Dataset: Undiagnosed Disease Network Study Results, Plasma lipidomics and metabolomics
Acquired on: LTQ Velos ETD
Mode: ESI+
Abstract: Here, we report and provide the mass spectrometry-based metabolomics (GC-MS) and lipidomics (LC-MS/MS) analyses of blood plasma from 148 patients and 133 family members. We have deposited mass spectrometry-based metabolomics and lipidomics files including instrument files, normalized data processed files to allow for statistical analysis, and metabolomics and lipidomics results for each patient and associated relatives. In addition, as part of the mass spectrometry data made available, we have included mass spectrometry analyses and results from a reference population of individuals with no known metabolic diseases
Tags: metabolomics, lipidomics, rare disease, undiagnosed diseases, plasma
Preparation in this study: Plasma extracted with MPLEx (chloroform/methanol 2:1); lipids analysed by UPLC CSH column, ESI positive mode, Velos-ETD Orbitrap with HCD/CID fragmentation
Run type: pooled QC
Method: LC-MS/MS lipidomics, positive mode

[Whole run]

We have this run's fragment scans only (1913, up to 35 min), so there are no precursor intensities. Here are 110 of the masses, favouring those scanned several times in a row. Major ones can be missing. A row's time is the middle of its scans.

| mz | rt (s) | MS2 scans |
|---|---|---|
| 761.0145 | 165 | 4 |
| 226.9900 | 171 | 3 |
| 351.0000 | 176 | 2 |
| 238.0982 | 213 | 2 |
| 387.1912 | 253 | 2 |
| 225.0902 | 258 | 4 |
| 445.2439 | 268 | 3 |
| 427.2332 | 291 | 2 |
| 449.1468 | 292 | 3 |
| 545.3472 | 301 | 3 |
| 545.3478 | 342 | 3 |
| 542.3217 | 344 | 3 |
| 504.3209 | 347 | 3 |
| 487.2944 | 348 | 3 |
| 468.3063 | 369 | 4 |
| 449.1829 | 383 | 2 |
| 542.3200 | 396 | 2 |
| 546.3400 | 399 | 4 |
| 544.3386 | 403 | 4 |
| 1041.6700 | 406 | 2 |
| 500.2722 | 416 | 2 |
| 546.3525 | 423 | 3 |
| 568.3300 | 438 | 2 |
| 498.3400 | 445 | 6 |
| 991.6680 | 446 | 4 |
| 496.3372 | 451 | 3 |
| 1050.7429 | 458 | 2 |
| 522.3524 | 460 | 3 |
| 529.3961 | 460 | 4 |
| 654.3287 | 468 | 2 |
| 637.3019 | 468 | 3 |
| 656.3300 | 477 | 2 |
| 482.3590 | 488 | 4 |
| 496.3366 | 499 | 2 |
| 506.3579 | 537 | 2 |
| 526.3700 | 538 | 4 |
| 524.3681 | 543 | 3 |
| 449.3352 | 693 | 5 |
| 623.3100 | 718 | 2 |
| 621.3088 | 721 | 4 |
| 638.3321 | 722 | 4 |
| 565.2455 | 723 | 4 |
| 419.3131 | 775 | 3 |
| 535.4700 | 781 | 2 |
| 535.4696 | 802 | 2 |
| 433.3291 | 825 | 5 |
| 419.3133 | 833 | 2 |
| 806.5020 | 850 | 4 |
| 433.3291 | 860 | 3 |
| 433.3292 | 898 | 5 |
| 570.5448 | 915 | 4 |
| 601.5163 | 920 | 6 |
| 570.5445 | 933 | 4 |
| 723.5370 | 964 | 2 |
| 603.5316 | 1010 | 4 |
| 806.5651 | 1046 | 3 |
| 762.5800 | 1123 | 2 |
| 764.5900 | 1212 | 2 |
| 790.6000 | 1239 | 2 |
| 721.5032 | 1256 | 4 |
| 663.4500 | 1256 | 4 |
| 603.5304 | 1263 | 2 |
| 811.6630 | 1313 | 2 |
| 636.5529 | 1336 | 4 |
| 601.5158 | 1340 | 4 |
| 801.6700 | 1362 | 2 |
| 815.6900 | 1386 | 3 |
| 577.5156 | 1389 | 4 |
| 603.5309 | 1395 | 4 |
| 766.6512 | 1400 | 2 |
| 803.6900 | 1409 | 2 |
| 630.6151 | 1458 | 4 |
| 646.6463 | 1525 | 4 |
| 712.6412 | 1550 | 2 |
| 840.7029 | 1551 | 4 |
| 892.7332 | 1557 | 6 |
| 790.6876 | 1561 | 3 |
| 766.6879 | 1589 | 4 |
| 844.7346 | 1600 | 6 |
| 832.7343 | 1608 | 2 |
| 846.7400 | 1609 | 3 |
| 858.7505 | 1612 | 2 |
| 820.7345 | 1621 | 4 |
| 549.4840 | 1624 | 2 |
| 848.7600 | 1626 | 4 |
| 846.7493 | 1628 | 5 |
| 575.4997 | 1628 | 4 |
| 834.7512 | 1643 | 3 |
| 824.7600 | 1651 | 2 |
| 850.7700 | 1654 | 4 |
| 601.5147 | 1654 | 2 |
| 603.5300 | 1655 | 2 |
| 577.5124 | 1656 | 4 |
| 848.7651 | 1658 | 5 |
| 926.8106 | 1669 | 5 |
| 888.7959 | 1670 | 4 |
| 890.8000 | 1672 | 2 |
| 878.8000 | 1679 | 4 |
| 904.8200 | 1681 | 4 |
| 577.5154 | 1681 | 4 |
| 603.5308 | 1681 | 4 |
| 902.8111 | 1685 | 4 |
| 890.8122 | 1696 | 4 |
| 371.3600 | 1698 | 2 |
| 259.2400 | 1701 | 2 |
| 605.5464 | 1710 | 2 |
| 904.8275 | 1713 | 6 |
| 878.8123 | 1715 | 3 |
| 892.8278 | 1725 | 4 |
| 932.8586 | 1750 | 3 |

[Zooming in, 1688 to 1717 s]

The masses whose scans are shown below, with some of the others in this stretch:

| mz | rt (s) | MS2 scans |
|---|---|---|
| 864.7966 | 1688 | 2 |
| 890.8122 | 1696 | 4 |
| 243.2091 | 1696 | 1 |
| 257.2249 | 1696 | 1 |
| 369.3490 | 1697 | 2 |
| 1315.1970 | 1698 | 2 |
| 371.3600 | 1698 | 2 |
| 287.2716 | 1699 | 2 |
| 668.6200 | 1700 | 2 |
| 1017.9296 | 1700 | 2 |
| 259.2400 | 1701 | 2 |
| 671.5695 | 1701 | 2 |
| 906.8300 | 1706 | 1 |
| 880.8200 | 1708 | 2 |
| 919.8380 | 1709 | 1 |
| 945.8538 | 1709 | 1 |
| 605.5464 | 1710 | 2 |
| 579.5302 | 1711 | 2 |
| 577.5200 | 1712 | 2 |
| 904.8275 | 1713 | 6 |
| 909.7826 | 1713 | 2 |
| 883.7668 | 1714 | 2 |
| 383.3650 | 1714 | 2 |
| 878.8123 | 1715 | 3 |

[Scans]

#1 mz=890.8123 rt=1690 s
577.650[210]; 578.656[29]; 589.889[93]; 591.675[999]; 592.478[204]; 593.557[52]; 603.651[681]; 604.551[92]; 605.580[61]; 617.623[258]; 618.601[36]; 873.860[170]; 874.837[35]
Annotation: Ion formula C56H108NO6+; adduct and structure open. A better scan would help confirm this.

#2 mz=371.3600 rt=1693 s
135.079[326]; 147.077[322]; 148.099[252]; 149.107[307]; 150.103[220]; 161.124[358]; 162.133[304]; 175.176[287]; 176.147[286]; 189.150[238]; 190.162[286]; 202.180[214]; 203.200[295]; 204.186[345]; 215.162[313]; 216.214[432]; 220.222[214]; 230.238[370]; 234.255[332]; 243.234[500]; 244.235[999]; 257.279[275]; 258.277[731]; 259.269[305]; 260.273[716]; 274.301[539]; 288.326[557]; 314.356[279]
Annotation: Low-mass fragments fit 150.103 C8H12N3+, 149.107 C9H13N2+.

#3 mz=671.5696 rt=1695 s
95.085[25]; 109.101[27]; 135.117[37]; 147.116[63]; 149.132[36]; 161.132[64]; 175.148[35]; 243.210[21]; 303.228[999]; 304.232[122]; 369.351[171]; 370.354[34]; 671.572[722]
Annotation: Tentatively the lipid CE 18:2 (C45H76O2, [M+Na]+). Confidence 0.57.
Peak assignments: 671.572 precursor; 369.351 C27H45+; 303.228 C18H32NaO2+; 161.132 C12H17+; 147.116 C11H15+

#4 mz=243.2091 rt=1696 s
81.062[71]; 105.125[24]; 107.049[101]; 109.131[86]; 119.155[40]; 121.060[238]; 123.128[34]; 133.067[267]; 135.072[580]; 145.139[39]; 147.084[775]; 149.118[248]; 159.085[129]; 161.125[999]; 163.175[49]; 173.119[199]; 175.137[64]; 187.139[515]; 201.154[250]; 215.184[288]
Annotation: Ion formula C18H27+; adduct and structure open. A better scan would help confirm this. Much of the strong signal is not assigned to this ion.

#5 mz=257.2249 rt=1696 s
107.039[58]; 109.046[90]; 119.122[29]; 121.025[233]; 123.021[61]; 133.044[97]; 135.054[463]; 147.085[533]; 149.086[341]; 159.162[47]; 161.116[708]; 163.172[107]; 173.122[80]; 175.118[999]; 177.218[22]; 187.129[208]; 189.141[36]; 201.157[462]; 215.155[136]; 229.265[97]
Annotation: Ion formula C19H29+; adduct and structure open. A better scan would help confirm this. Much of the strong signal is not assigned to this ion.

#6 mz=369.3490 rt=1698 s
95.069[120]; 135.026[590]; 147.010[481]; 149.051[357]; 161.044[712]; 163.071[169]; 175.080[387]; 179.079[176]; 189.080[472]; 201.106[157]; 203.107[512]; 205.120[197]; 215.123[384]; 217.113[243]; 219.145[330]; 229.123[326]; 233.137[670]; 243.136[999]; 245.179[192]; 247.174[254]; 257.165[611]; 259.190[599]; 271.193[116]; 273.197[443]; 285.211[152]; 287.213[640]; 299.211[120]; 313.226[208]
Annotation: Ion formula C27H45+; adduct and structure open. A better scan would help confirm this. Much of the strong signal is not assigned to this ion.

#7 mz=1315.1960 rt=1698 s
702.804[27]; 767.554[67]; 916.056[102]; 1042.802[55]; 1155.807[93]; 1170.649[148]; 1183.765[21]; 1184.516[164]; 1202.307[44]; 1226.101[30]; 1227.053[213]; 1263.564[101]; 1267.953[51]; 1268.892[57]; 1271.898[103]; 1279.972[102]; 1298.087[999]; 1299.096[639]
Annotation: Ion formula C90H156NO4+; adduct and structure open. Another ion of the same compound would help confirm this. Much of the strong signal is not assigned to this ion.

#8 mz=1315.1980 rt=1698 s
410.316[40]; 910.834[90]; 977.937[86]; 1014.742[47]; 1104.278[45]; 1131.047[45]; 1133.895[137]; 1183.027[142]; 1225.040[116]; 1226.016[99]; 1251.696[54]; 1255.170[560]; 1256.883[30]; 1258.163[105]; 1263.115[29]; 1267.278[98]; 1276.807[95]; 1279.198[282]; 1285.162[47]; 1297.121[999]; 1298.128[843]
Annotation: Ion formula C90H156NO4+; adduct and structure open. Another ion of the same compound would help confirm this.

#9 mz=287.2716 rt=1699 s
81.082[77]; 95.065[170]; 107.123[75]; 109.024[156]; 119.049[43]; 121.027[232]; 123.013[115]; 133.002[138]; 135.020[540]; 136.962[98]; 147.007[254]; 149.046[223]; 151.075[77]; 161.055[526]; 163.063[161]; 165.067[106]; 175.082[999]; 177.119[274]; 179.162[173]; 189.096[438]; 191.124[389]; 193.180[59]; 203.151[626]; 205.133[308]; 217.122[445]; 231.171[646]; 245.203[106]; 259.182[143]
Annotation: Ion formula C21H35+; adduct and structure open. A better scan would help confirm this. Much of the strong signal is not assigned to this ion.

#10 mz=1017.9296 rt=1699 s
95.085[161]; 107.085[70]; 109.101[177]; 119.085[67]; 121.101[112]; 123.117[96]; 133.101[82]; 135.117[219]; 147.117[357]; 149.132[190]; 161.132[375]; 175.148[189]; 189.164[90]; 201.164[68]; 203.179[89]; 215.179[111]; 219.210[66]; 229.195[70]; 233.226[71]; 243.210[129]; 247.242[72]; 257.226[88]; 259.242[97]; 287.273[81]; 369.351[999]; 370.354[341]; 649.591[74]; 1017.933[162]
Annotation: Low-mass fragments fit 161.132 C12H17+, 149.132 C11H17+, 147.117 C11H15+, 135.117 C10H15+, 133.101 C10H13+, 123.117 C9H15+, 121.101 C9H13+, 119.085 C9H11+, 109.101 C8H13+, 107.085 C8H11+, 95.085 C7H11+.

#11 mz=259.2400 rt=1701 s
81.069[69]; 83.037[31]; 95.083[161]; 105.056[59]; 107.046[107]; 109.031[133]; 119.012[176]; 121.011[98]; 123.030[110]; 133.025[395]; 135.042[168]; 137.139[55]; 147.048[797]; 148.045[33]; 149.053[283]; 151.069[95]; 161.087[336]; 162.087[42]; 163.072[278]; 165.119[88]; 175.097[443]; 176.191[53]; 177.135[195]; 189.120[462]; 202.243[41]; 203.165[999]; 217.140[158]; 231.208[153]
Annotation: Ion formula C19H31+; adduct and structure open. A better scan would help confirm this. Much of the strong signal is not assigned to this ion.

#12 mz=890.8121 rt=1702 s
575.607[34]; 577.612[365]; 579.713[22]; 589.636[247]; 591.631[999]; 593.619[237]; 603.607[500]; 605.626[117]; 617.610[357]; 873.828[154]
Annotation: Ion formula C56H108NO6+; adduct and structure open. Confidence 0.93.
Peak assignments: 603.607 C41H79O2+

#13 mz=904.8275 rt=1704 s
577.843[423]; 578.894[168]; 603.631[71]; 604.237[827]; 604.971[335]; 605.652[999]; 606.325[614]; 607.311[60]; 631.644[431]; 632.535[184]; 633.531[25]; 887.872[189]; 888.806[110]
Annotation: Tentative composition C57H110NO6+.

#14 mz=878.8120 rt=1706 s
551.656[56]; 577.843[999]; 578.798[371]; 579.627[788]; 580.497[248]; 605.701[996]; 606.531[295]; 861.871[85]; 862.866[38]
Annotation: Tentative composition C55H108NO6+.

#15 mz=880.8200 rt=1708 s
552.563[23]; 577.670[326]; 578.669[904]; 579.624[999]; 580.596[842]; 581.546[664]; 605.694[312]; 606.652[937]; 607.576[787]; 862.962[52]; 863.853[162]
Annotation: Tentative composition C55H108NO6+. The selected precursor is its M+2 isotope peak.

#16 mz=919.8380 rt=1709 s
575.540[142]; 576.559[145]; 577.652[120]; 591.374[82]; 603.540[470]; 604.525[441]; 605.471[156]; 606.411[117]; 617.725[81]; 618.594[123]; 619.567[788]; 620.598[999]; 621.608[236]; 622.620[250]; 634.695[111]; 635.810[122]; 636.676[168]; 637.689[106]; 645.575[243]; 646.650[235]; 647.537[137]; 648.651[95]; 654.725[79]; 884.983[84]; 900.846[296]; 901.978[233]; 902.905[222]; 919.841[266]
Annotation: Tentative composition C57H111N2O6+. Another ion of the same compound would help confirm this.

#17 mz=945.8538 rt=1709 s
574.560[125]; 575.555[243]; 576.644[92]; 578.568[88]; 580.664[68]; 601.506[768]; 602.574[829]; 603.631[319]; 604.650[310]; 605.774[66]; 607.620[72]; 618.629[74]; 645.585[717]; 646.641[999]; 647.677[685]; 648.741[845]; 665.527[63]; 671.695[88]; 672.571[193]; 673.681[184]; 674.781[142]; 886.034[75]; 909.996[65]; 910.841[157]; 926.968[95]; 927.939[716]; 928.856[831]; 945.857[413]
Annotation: Tentative composition C59H113N2O6+. Another ion of the same compound would help confirm this.

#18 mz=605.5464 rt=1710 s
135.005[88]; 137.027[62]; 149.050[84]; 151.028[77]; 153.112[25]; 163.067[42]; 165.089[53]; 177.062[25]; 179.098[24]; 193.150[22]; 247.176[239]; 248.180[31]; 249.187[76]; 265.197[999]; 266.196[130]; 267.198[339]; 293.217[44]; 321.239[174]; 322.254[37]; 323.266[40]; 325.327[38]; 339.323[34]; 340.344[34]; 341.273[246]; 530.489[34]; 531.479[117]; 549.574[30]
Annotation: Ion formula C39H73O4+; adduct and structure open. A better scan would help confirm this.

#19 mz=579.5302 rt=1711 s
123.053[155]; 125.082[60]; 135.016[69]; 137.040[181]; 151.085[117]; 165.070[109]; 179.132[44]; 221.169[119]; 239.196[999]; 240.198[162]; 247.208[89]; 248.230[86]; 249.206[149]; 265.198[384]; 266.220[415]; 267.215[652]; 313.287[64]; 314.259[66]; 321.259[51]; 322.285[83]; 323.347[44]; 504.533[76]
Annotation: Ion formula C37H71O4+; adduct and structure open. A better scan would help confirm this.

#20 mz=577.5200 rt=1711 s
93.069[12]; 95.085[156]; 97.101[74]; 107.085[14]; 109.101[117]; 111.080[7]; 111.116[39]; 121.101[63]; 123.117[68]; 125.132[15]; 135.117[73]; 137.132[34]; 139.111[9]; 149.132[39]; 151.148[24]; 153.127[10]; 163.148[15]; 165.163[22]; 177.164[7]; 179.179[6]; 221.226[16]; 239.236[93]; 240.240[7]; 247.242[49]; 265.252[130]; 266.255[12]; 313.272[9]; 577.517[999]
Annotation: Low-mass fragments fit 165.163 C12H21+, 163.148 C12H19+, 153.127 C10H17O+, 151.148 C11H19+, 149.132 C11H17+, 139.111 C9H15O+, 137.132 C10H17+, 135.117 C10H15+, 125.132 C9H17+, 123.117 C9H15+, 121.101 C9H13+, 111.116 C8H15+, 109.101 C8H13+, 107.085 C8H11+, 97.101 C7H13+, 95.085 C7H11+, 93.069 C7H9+.

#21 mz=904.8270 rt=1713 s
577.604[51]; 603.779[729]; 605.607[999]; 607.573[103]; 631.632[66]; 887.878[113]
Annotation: Tentative composition C57H110NO6+. A better scan would help confirm this. Confidence 0.87.

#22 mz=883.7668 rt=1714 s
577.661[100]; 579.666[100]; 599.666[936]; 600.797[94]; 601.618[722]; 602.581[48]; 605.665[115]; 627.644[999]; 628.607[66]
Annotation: Ion formula C55H104NaO6+; adduct and structure open. A better scan would help confirm this.

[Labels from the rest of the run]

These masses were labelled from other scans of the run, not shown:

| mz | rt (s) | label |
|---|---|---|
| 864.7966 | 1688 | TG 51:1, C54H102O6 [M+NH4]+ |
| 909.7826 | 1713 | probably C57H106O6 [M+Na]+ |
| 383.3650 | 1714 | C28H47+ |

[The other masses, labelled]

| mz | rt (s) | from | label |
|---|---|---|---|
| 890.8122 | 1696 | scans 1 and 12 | probably C56H108NO6+ |
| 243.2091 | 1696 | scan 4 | probably C18H27+ (the spectrum may be mixed) |
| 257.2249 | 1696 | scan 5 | probably C19H29+ (the spectrum may be mixed) |
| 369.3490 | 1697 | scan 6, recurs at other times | probably C27H45+ (the spectrum may be mixed) (perhaps background, or a peak's tail) |
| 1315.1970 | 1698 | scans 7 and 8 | probably C90H156NO4+ (the spectrum may be mixed) |
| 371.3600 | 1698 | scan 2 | unlabelled |
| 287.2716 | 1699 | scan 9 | probably C21H35+ (the spectrum may be mixed) |
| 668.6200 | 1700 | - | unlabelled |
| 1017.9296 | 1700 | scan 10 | unlabelled |
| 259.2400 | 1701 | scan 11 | probably C19H31+ (the spectrum may be mixed) |
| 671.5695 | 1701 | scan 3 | tentatively CE 18:2, C45H76O2 [M+Na]+ |
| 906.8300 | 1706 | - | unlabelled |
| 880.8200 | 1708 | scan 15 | perhaps an isotope peak of C55H108NO6+ |
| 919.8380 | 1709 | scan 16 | tentatively C57H111N2O6+ |
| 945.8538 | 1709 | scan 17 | tentatively C59H113N2O6+ |
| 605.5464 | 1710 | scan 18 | probably C39H73O4+ |
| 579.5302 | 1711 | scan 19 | probably C37H71O4+ |
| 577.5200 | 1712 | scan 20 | unlabelled |
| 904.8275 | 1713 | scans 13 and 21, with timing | probably [M+NH4]+ of the molecule that gives 909.7826 (C57H106O6) |
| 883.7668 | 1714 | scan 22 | probably C55H104NaO6+ |
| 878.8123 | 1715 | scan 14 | tentatively C55H108NO6+ |

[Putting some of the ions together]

- At 1713 s, 2 masses probably come from one molecule, C57H106O6: 909.7826 [M+Na]+ and 904.8275 [M+NH4]+.